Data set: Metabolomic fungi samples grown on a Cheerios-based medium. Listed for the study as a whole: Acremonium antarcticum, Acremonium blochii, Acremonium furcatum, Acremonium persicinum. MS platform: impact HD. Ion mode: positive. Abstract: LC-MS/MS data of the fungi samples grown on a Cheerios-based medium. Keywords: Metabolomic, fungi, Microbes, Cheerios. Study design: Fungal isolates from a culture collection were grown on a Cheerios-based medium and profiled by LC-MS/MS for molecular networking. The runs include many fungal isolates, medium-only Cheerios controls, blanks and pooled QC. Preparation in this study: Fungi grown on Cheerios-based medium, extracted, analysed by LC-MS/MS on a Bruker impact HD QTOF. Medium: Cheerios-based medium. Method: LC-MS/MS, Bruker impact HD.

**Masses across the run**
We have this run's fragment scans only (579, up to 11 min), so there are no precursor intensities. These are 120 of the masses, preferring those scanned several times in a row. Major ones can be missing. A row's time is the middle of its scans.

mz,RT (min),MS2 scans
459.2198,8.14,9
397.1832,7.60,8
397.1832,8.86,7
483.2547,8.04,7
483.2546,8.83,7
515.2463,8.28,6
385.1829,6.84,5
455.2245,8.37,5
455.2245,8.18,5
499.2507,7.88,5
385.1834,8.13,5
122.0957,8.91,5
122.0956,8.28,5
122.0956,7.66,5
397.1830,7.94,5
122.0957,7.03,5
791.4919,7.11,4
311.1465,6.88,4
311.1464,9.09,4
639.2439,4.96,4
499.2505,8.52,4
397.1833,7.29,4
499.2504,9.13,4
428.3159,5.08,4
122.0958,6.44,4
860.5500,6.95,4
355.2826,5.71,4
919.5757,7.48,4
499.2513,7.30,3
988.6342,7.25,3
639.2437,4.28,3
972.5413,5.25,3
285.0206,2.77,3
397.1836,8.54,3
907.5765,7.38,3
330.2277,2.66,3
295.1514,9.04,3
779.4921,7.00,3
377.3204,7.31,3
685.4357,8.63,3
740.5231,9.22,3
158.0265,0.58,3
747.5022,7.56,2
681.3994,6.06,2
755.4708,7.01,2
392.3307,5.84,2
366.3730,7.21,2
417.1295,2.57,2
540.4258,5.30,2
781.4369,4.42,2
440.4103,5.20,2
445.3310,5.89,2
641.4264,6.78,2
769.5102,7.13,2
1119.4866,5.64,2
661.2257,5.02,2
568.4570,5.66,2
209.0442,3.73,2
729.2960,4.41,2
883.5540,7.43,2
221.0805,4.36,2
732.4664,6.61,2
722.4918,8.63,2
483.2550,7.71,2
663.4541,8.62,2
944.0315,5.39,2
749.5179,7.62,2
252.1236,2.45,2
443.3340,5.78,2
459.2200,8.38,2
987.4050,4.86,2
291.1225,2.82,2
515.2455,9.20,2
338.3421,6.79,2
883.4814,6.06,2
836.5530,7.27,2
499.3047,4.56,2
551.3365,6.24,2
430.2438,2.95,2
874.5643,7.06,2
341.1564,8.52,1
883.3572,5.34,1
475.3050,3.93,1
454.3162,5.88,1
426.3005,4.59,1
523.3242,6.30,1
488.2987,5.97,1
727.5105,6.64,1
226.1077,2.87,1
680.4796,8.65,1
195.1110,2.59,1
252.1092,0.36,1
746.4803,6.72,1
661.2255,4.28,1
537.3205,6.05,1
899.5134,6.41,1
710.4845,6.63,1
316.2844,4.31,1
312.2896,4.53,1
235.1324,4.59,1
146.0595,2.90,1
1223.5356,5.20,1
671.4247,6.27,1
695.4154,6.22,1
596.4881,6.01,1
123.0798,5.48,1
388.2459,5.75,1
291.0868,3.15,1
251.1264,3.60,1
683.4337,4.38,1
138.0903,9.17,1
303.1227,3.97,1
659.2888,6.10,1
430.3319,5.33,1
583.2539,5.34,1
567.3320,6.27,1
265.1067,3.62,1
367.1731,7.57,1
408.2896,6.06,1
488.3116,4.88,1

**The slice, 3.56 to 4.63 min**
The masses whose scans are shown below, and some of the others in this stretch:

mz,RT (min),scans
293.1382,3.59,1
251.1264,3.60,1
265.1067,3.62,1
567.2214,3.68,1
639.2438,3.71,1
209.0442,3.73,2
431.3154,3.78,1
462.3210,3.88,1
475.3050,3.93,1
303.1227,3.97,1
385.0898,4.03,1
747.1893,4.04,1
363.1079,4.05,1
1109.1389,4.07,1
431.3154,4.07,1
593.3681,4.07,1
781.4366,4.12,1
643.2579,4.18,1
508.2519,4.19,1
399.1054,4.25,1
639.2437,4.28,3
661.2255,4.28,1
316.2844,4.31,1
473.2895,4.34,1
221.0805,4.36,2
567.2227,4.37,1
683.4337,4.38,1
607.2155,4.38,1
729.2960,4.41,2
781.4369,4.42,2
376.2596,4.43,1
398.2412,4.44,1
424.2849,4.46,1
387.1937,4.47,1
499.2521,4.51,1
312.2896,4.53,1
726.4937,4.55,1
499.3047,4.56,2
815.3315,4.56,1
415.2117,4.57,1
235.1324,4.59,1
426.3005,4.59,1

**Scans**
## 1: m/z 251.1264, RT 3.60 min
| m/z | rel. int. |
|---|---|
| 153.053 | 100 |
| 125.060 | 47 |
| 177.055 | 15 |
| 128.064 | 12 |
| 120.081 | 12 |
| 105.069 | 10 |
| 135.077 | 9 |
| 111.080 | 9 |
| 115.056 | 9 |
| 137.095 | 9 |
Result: Fragments with one fitting formula: 120.081 C8H10N+, 105.069 C8H9+. Tentative formulas, best first: C14H19O4+, score 0.20.

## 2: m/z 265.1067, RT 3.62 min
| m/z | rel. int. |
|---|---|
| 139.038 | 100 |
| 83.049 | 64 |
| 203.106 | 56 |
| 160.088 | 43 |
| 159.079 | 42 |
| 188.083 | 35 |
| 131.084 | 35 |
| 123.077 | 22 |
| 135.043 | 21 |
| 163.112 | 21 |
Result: Ion C14H17O5+, likely [M+H]+ of C14H16O5; structure open.
Candidates for C14H16O5 [M+H]+, with the chance of each: Infectopyrone, COc1cc(C(C)=CC(C)=CC(=O)O)oc(=O)c1C, p=0.19; none of these, p=0.81
Annotated peaks: 83.049 C5H7O+; 131.084 C10H11+; 135.043 C8H7O2+; 139.038 C7H7O3+; 159.079 C11H11O+; 163.112 C11H15O+; 203.106 C13H15O2+ loss of CH2O3

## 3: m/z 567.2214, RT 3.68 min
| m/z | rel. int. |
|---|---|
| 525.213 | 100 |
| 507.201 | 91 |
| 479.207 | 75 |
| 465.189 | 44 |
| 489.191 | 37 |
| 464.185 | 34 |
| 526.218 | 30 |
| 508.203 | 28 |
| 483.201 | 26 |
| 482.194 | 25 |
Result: Ion C31H35O10+, likely [M+H]+ of C31H34O10; structure open.
Annotated peaks: 465.189 C27H29O7+; 479.207 C28H31O7+ loss of C3H4O3; 483.201 C27H31O8+ loss of C4H4O2; 489.191 C29H29O7+ loss of C2H6O3; 507.201 C29H31O8+ loss of C2H4O2; 525.213 C29H33O9+ loss of C2H2O

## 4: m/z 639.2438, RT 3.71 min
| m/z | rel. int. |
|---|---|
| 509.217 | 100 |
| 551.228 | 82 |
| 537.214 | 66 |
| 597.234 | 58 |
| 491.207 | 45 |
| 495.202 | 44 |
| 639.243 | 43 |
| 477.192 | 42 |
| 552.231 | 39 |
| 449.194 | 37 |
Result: [M+H]+ of C34H38O12; a weak lead is CC(=O)OC1(C)C(=O)C2=COC3(C=C2C(=C2C(=O)C(C)(OC(C)=O)C(=O)C4=COC5(CCCC(C)O5)CC42)C1=O)CCCC(C)O3 or something close to it.
Candidates for C34H38O12 [M+H]+, with the chance of each: CC(=O)OC1(C)C(=O)C2=COC3(C=C2C(=C2C(=O)C(C)(OC(C)=O)C(=O)C4=COC5(CCCC(C)O5)CC42)C1=O)CCCC(C)O3, p=0.35; Cochliodone H, CC(=O)OC1(C)C(=O)C2=COC(CCCC(C)O)=CC2=C(C2=C3CC4(CCCC(C)O4)OC=C3C(=O)C(C)(OC(C)=O)C2=O)C1=O, p=0.05; Cochliodone E, CC(=O)OC1(C)C(=O)C2=COC(CCCC(C)O)=CC2=C(C2=C3C=C(CCCC(C)O)OC=C3C(=O)C(C)(OC(C)=O)C2=O)C1=O, p=0.03; none of these, p=0.57
Annotated peaks: 449.194 C27H29O6+; 495.202 C28H31O8+; 509.217 C29H33O8+; 537.214 C30H33O9+; 551.228 C31H35O9+ loss of C3H4O3; 597.234 C32H37O11+ loss of C2H2O; 639.243 C34H39O12+ precursor

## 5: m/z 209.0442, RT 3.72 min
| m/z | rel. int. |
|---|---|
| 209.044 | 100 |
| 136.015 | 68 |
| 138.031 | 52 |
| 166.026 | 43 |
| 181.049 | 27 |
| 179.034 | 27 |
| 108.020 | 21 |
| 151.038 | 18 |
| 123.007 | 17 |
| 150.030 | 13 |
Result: Ion formula C10H9O5+; adduct and structure open.
Annotated peaks: 151.038 C8H7O3+ loss of C2H2O2; 179.034 C9H7O4+ loss of CH2O; 181.049 C9H9O4+ loss of CO; 209.044 C10H9O5+ precursor

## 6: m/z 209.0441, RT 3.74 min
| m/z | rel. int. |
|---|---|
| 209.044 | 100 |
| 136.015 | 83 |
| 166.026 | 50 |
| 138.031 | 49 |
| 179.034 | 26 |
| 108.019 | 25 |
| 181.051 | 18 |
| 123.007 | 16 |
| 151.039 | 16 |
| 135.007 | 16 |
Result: Ion formula C10H9O5+; adduct and structure open.
Annotated peaks: 151.039 C8H7O3+ loss of C2H2O2; 179.034 C9H7O4+ loss of CH2O; 209.044 C10H9O5+ precursor

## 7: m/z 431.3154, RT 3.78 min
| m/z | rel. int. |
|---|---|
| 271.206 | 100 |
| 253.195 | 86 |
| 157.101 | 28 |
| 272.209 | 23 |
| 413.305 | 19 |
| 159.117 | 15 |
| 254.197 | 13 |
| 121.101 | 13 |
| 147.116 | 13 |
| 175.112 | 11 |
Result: Level 3: related to the [M+H]+ ion of diosgenin, CC1CCC2(OC1)OC1CC3C4CC=C5CC(O)CCC5(C)C4CCC3(C)C1C2C, with +O (+15.9949 Da). So [M+H]+ of C27H42O4. Reads as an extra oxygen (hydroxylated or oxidized form). The formula is firmer than the structure.
Annotated peaks: 121.101 C9H13+; 147.116 C11H15+; 157.101 C12H13+; 159.117 C12H15+; 175.112 C12H15O+; 253.195 C19H25+; 271.206 C19H27O+

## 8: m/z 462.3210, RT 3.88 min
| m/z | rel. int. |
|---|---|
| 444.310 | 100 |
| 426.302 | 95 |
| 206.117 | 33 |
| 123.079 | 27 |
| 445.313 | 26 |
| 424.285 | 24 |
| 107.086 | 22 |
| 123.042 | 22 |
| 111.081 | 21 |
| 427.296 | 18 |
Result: Tentative composition C27H44NO5+.
Annotated peaks: 107.086 C8H11+; 111.081 C7H11O+; 206.117 C12H16NO2+; 426.302 C27H40NO3+ loss of 2 H2O; 444.310 C27H42NO4+ loss of H2O

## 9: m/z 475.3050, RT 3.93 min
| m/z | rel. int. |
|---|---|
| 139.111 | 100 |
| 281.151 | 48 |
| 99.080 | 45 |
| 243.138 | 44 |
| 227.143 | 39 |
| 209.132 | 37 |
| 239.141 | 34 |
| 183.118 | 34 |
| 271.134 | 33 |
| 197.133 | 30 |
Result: Tentative composition C28H43O6+.
Annotated peaks: 99.080 C6H11O+; 139.111 C9H15O+; 183.118 C14H15+; 197.133 C15H17+; 209.132 C16H17+; 227.143 C16H19O+; 239.141 C17H19O+; 243.138 C16H19O2+; 271.134 C17H19O3+

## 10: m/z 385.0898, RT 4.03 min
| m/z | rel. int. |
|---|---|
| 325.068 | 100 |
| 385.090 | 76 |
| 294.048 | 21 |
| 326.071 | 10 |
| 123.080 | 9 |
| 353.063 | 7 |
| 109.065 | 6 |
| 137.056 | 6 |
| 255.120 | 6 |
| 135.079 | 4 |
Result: Formula C18H18O8, ion [M+Na]+. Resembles methyl asterrate (c1c(C)cc(O)c(C(=O)OC)c1Oc1c(OC)cc(O)cc1C(=O)OC) but not peak for peak; possibly an isomer. Belongs to Benzenoids > Benzene and substituted derivatives.
Annotated peaks: 353.063 C17H14NaO7+ loss of CH4O; 385.090 C18H18NaO8+ precursor

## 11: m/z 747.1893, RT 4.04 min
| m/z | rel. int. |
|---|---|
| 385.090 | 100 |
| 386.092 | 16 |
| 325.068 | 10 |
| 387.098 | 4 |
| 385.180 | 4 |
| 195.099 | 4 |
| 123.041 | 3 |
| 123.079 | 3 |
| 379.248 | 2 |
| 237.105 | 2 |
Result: Appears at about the same time as scan 10, and together they fit one molecule, C18H18O8, as [M+Na]+ there and [2M+Na]+ here. The ion is then C36H36NaO16+.

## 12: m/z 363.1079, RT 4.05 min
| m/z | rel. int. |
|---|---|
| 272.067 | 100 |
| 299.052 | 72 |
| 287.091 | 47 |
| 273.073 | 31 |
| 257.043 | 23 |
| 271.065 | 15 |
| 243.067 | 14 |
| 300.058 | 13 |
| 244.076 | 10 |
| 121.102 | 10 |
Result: Elutes with scan 10, and together they fit one molecule, C18H18O8, as [M+Na]+ there and [M+H]+ here. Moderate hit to methyl asterrate, COC(=O)c1cc(O)cc(OC)c1Oc1cc(C)cc(O)c1C(=O)OC; C18H18O8 as [M+H]+. The formula is firmer than the structure. Compound class: Benzenoids / Benzene and substituted derivatives.
Annotated peaks: 257.043 C14H9O5+; 287.091 C16H15O5+ loss of C2H4O3; 299.052 C16H11O6+

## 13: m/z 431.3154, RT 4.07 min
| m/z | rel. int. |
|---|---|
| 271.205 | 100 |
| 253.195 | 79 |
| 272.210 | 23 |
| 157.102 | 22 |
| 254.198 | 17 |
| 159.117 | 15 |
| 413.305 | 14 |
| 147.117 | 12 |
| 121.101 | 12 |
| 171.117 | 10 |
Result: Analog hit: diosgenin | CC1CCC2(OC1)OC1CC3C4CC=C5CC(O)CCC5(C)C4CCC3(C)C1C2C | [M+H]+ | delta +15.9949 | +O. Formula C27H42O4, [M+H]+. Probably an extra oxygen (hydroxylated or oxidized form); the site is not known. Treat the relationship as a lead only.
Annotated peaks: 121.101 C9H13+; 147.117 C11H15+; 157.102 C12H13+; 159.117 C12H15+; 171.117 C13H15+; 253.195 C19H25+; 271.205 C19H27O+

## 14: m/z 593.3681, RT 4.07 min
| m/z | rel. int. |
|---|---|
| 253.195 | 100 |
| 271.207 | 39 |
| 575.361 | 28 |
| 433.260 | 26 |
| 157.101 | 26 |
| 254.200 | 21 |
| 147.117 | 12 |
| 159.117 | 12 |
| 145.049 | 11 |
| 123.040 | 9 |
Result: Ion C33H53O9+, likely [M+H]+ of C33H52O9; structure open. Likely class: Steroids and steroid derivatives.
Annotated peaks: 145.049 C6H9O4+; 147.117 C11H15+; 157.101 C12H13+; 159.117 C12H15+; 253.195 C19H25+; 433.260 C25H37O6+

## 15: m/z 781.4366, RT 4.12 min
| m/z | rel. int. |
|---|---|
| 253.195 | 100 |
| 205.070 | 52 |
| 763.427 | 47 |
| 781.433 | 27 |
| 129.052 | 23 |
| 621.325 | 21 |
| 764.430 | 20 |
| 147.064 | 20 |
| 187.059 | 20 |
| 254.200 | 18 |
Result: Ion C41H65O14+, likely [M+H]+ of C41H64O14; structure open.
Annotated peaks: 147.064 C6H11O4+; 187.059 C8H11O5+; 205.070 C8H13O6+; 253.195 C19H25+; 621.325 C33H49O11+; 763.427 C41H63O13+ loss of H2O; 781.433 C41H65O14+ precursor

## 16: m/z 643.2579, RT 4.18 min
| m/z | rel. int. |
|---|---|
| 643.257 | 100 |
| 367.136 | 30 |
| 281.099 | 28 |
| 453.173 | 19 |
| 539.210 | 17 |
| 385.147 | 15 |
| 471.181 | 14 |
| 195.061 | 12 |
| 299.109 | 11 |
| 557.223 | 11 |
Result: [M+Na]+ of C28H44O15, probably CC(O)CC(=O)OC(C)CC(=O)OC(C)CC(=O)OC(C)CC(=O)OC(C)CC(=O)OC(C)CC(=O)OC(C)CC(=O)O. Likely class: Carboxylic acids and derivatives.
Candidates for C28H44O15 [M+Na]+, with the chance of each: CC(O)CC(=O)OC(C)CC(=O)OC(C)CC(=O)OC(C)CC(=O)OC(C)CC(=O)OC(C)CC(=O)OC(C)CC(=O)O, p=0.76; none of these, p=0.24
Annotated peaks: 195.061 C8H12NaO4+

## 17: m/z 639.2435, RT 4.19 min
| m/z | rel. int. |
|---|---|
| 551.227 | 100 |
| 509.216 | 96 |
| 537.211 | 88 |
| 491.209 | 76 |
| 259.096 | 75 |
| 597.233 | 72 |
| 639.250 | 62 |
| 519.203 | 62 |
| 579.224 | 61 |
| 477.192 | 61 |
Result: Neutral losses: C2H2O to 597.233, C6H10O5 to 477.192. Tentative formulas, best first: C34H39O12+, score 0.20.

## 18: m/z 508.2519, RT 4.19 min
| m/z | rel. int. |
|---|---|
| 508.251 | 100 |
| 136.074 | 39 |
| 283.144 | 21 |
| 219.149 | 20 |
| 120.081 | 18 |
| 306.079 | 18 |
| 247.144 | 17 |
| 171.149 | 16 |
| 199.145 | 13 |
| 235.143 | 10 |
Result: Fragments with one fitting formula: 120.081 C8H10N+. Commonly read as 120.081 (phenylalanine immonium), though other structures fit.

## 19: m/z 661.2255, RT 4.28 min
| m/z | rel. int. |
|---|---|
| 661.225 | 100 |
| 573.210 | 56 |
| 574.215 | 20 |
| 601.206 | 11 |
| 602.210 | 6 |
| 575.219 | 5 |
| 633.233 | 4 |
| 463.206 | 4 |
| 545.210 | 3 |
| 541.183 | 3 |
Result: Likely CC(=O)OC1(C)C(=O)C2=COC3(C=C2C(=C2C(=O)C(C)(OC(C)=O)C(=O)C4=COC5(CCCC(C)O5)CC42)C1=O)CCCC(C)O3 or a close isomer (C34H38O12, [M+Na]+).
Candidates for C34H38O12 [M+Na]+, with the chance of each: CC(=O)OC1(C)C(=O)C2=COC3(C=C2C(=C2C(=O)C(C)(OC(C)=O)C(=O)C4=COC5(CCCC(C)O5)CC42)C1=O)CCCC(C)O3, p=0.37; none of these, p=0.63
Annotated peaks: 545.210 C30H34NaO8+; 633.233 C33H38NaO11+ loss of CO; 661.225 C34H38NaO12+ precursor

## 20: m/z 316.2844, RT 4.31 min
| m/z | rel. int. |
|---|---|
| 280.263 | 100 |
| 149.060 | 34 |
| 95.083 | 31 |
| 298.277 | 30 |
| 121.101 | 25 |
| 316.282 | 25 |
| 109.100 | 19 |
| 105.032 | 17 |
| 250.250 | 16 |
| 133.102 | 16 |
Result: Tentative composition C18H38NO3+.
Annotated peaks: 109.100 C8H13+; 121.101 C9H13+; 133.102 C10H13+; 250.250 C17H32N+; 280.263 C18H34NO+ loss of 2 H2O; 316.282 C18H38NO3+ precursor

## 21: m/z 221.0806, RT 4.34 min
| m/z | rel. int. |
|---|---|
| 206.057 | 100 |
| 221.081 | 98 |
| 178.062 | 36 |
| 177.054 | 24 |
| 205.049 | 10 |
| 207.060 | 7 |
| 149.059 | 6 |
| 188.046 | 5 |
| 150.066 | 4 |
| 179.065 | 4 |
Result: C12H12O4, [M+H]+: Eugenitin or an isomer (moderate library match). COc1cc2oc(C)cc(=O)c2c(O)c1C. (Organoheterocyclic compounds / Benzopyrans).
Annotated peaks: 149.059 C9H9O2+ loss of C3H4O2; 177.054 C10H9O3+ loss of C2H4O; 205.049 C11H9O4+ loss of CH4; 221.081 C12H13O4+ precursor

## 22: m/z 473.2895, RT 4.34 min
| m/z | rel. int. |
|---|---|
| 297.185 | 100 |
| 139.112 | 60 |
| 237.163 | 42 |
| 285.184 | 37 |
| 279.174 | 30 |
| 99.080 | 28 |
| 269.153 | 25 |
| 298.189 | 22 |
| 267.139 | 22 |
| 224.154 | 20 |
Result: Tentative composition C28H41O6+.
Annotated peaks: 99.080 C6H11O+; 139.112 C9H15O+; 237.163 C18H21+; 269.153 C18H21O2+; 279.174 C20H23O+; 285.184 C19H25O2+; 297.185 C20H25O2+

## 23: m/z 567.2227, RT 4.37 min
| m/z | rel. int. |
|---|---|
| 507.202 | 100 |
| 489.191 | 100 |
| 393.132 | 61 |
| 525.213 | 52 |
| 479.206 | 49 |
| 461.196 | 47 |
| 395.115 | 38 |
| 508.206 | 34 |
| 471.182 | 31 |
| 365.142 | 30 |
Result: Ion formula C31H35O10+; adduct and structure open.
Annotated peaks: 365.142 C15H25O10+; 393.132 C23H21O6+; 461.196 C28H29O6+; 471.182 C29H27O6+; 479.206 C28H31O7+ loss of C3H4O3; 489.191 C29H29O7+ loss of C2H6O3; 507.202 C29H31O8+ loss of C2H4O2; 525.213 C29H33O9+ loss of C2H2O

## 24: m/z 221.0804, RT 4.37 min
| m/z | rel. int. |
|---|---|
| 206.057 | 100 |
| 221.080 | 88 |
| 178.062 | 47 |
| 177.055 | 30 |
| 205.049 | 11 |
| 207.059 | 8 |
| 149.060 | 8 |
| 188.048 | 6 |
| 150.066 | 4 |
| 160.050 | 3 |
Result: Tentative: Eugenitin (C12H12O4, [M+H]+), COc1cc2oc(C)cc(=O)c2c(O)c1C, or a close isomer. Class: Organoheterocyclic compounds > Benzopyrans.
Annotated peaks: 149.060 C9H9O2+ loss of C3H4O2; 177.055 C10H9O3+ loss of C2H4O; 205.049 C11H9O4+ loss of CH4; 221.080 C12H13O4+ precursor

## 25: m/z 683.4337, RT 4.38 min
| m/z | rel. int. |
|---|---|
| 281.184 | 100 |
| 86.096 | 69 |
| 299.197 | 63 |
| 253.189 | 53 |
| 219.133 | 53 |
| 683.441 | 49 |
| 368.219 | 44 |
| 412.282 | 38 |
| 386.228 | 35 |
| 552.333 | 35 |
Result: Fragments with one fitting formula: 86.096 C5H12N+. Commonly read as 86.096 (leucine or isoleucine immonium), though other structures fit.

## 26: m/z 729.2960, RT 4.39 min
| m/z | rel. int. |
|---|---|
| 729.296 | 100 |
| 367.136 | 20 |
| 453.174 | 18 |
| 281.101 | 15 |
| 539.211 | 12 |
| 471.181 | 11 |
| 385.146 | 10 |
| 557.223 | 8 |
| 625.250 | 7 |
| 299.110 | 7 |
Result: Ion C32H50NaO17+, likely [M+Na]+ of C32H50O17; structure open. Likely class: Carboxylic acids and derivatives.
Candidates for C32H50O17 [M+Na]+, with the chance of each: CC(O)CC(=O)OC(C)CC(=O)OC(C)CC(=O)OC(C)CC(=O)OC(C)CC(=O)OC(C)CC(=O)OC(C)CC(=O)OC(C)CC(=O)O (in silico), p=0.23; none of these, p=0.77
Annotated peaks: 281.101 C14H17O6+; 625.250 C30H41O14+; 729.296 C32H50NaO17+ precursor

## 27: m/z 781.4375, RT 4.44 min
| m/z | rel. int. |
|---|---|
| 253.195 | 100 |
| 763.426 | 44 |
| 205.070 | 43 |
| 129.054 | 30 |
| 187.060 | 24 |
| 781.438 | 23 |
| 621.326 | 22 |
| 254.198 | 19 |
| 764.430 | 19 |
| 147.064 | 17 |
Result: Ion C41H65O14+, likely [M+H]+ of C41H64O14; structure open. Likely class: Steroids and steroid derivatives.
Annotated peaks: 129.054 C6H9O3+; 147.064 C6H11O4+; 187.060 C8H11O5+; 205.070 C8H13O6+; 253.195 C19H25+; 621.326 C33H49O11+; 763.426 C41H63O13+ loss of H2O; 781.438 C41H65O14+ precursor

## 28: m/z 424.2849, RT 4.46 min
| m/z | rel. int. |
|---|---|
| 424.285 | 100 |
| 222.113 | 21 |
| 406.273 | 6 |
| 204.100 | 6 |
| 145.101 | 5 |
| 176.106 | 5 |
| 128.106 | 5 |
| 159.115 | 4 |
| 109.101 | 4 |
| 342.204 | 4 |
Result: Ion formula C27H38NO3+; adduct and structure open.
Candidates for C27H37NO3 [M+H]+, with the chance of each: CCCC=CCC1CC=CC=C(C)C=CC=CC(O)C(O)C=C(C)C=CC=CC(=O)N1, p=0.20; CC1=C2CC3C(CC2(C)CCC1)OC(=O)C3CN1CCC(O)(Cc2ccccc2)CC1, p=0.04; none of these, p=0.76
Annotated peaks: 109.101 C8H13+; 128.106 C7H14NO+; 145.101 C11H13+; 159.115 C12H15+; 176.106 C11H14NO+; 204.100 C12H14NO2+; 222.113 C12H16NO3+; 342.204 C21H28NO3+ loss of C6H10; 406.273 C27H36NO2+ loss of H2O; 424.285 C27H38NO3+ precursor

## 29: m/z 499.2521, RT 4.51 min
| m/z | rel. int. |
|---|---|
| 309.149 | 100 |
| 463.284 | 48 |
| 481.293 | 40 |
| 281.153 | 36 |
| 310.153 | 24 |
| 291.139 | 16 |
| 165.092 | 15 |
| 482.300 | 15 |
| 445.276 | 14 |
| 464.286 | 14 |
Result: Fragments with one fitting formula: 165.092 C10H13O2+.

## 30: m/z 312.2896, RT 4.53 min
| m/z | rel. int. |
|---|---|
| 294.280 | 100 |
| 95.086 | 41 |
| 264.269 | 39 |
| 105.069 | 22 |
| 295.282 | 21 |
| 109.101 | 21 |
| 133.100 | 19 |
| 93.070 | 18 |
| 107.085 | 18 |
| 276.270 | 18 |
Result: Tentatively the lipid SPB 19:2;O2 (C19H37NO2, [M+H]+).
Annotated peaks: 93.070 C7H9+; 95.086 C7H11+; 105.069 C8H9+; 107.085 C8H11+; 109.101 C8H13+; 133.100 C10H13+; 264.269 C18H34N+ loss of CH4O2; 294.280 C19H36NO+ loss of H2O

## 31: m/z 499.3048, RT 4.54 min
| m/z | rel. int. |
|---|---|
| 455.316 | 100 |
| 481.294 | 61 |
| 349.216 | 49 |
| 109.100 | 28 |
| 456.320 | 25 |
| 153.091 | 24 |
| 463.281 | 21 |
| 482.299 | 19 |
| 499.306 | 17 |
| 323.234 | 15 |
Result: Ion formula C30H43O6+; adduct and structure open.
Annotated peaks: 109.100 C8H13+; 153.091 C9H13O2+; 323.234 C23H31O+; 349.216 C24H29O2+; 455.316 C29H43O4+ loss of CO2; 463.281 C30H39O4+ loss of 2 H2O; 481.294 C30H41O5+ loss of H2O; 499.306 C30H43O6+ precursor

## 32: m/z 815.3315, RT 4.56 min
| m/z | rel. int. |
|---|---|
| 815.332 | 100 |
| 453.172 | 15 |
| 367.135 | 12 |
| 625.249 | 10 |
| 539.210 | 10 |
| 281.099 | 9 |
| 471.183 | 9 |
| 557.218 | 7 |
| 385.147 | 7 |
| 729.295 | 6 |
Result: [M+Na]+ of C36H56O19, probably CC(O)CC(=O)OC(C)CC(=O)OC(C)CC(=O)OC(C)CC(=O)OC(C)CC(=O)OC(C)CC(=O)OC(C)CC(=O)OC(C)CC(=O)OC(C)CC(=O)O. Likely class: Carboxylic acids and derivatives.
Candidates for C36H56O19 [M+Na]+, with the chance of each: CC(O)CC(=O)OC(C)CC(=O)OC(C)CC(=O)OC(C)CC(=O)OC(C)CC(=O)OC(C)CC(=O)OC(C)CC(=O)OC(C)CC(=O)OC(C)CC(=O)O, p=0.71; none of these, p=0.29

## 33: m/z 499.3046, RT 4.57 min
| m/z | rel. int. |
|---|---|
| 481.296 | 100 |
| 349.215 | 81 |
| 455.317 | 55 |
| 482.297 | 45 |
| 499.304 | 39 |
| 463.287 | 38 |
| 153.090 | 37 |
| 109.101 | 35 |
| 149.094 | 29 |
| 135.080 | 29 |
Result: Ion formula C30H43O6+; adduct and structure open.
Annotated peaks: 109.101 C8H13+; 135.080 C9H11O+; 149.094 C10H13O+; 153.090 C9H13O2+; 349.215 C24H29O2+; 455.317 C29H43O4+ loss of CO2; 481.296 C30H41O5+ loss of H2O; 499.304 C30H43O6+ precursor

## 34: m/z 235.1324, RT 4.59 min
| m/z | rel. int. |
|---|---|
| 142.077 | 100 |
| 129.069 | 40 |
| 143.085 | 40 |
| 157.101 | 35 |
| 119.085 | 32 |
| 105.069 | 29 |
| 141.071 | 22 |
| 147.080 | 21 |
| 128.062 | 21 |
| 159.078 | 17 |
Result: Level 3: related to the [M+H-H2O]+ ion of Aerugidiol, CC1=CC(=O)C(=C(C)C)CC2C(C)(O)CCC12O, with +O -CH2 (+1.9793 Da). That gives C14H19O3+. The formula is firmer than the structure.
Annotated peaks: 105.069 C8H9+; 119.085 C9H11+; 129.069 C10H9+; 141.071 C11H9+; 143.085 C11H11+ loss of C3H8O3; 147.080 C10H11O+ loss of C4H8O2; 157.101 C12H13+ loss of C2H6O3

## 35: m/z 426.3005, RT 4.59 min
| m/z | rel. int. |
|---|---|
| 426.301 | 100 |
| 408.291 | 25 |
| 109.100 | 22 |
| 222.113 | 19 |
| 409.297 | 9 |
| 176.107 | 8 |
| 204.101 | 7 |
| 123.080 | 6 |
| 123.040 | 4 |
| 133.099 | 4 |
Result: Tentative composition C27H40NO3+.
Annotated peaks: 109.100 C8H13+; 176.107 C11H14NO+; 204.101 C12H14NO2+; 222.113 C12H16NO3+; 408.291 C27H38NO2+ loss of H2O; 426.301 C27H40NO3+ precursor

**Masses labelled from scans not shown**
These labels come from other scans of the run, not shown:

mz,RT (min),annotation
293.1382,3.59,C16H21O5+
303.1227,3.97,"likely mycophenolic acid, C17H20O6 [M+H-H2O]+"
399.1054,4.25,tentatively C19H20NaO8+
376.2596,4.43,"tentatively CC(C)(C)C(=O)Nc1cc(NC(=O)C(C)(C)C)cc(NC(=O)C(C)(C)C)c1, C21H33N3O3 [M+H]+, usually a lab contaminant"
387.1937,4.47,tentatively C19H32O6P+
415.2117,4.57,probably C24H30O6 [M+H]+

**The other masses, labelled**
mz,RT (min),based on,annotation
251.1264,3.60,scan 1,unassigned
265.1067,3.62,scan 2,probably C14H16O5 [M+H]+
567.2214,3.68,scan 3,probably C31H34O10 [M+H]+
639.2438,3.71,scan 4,"tentatively CC(=O)OC1(C)C(=O)C2=COC3(C=C2C(=C2C(=O)C(C)(OC(C)=O)C(=O)C4=COC5(CCCC(C)O5)CC42)C1=O)CCCC(C)O3 or an isomer, C34H38O12 [M+H]+"
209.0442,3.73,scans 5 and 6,C10H9O5+
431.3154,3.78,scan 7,probably C27H42O4 [M+H]+
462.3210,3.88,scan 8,tentatively C27H44NO5+
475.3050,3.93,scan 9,tentatively C28H43O6+
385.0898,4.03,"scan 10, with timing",probably [M+Na]+ of the molecule that gives 363.1079 (tentatively methyl asterrate or an isomer)
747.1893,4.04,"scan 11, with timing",probably [2M+Na]+ of the molecule that gives 363.1079 (tentatively methyl asterrate or an isomer)
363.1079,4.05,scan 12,"tentatively methyl asterrate or an isomer, C18H18O8 [M+H]+"
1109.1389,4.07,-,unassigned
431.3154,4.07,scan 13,probably C27H42O4 [M+H]+
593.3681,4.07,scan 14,probably C33H52O9 [M+H]+
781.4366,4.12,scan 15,probably C41H64O14 [M+H]+
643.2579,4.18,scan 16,"likely CC(O)CC(=O)OC(C)CC(=O)OC(C)CC(=O)OC(C)CC(=O)OC(C)CC(=O)OC(C)CC(=O)OC(C)CC(=O)O, C28H44O15 [M+Na]+, usually a lab contaminant"
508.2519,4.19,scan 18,unassigned
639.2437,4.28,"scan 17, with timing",probably [M+H]+ of the molecule that gives 661.2255 (C34H38O12)
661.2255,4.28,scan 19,"likely CC(=O)OC1(C)C(=O)C2=COC3(C=C2C(=C2C(=O)C(C)(OC(C)=O)C(=O)C4=COC5(CCCC(C)O5)CC42)C1=O)CCCC(C)O3 or an isomer, C34H38O12 [M+Na]+"
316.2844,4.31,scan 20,tentatively C18H38NO3+
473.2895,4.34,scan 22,tentatively C28H41O6+
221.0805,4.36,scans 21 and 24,"tentatively Eugenitin or an isomer, C12H12O4 [M+H]+"
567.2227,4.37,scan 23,C31H35O10+
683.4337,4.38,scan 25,unassigned
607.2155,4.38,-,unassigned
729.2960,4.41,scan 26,probably C32H50O17 [M+Na]+
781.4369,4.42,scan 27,probably C41H64O14 [M+H]+
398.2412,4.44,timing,"probably [M+Na]+ of the molecule that gives 376.2596 (C21H33N3O3), usually a lab contaminant"
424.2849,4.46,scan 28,C27H38NO3+
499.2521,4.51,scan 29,unassigned
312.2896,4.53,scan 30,"tentatively SPB 19:2;O2, C19H37NO2 [M+H]+"
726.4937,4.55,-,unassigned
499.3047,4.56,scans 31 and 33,C30H43O6+
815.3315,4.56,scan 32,"likely CC(O)CC(=O)OC(C)CC(=O)OC(C)CC(=O)OC(C)CC(=O)OC(C)CC(=O)OC(C)CC(=O)OC(C)CC(=O)OC(C)CC(=O)OC(C)CC(=O)O, C36H56O19 [M+Na]+, usually a lab contaminant"
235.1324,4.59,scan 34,C14H19O3+
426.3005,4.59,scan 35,tentatively C27H40NO3+

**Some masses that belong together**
- At 4.05 min, 3 masses probably come from one molecule, tentatively methyl asterrate or an isomer (C18H18O8): 363.1079 [M+H]+, 385.0898 [M+Na]+ and 747.1893 [2M+Na]+.
- At 4.28 min, 2 masses probably come from one molecule, likely CC(=O)OC1(C)C(=O)C2=COC3(C=C2C(=C2C(=O)C(C)(OC(C)=O)C(=O)C4=COC5(CCCC(C)O5)CC42)C1=O)CCCC(C)O3 or an isomer (C34H38O12): 661.2255 [M+Na]+ and 639.2437 [M+H]+.
- At 4.43 min, 2 masses probably come from one molecule, tentatively CC(C)(C)C(=O)Nc1cc(NC(=O)C(C)(C)C)cc(NC(=O)C(C)(C)C)c1 (C21H33N3O3), usually a lab contaminant: 376.2596 [M+H]+ and 398.2412 [M+Na]+.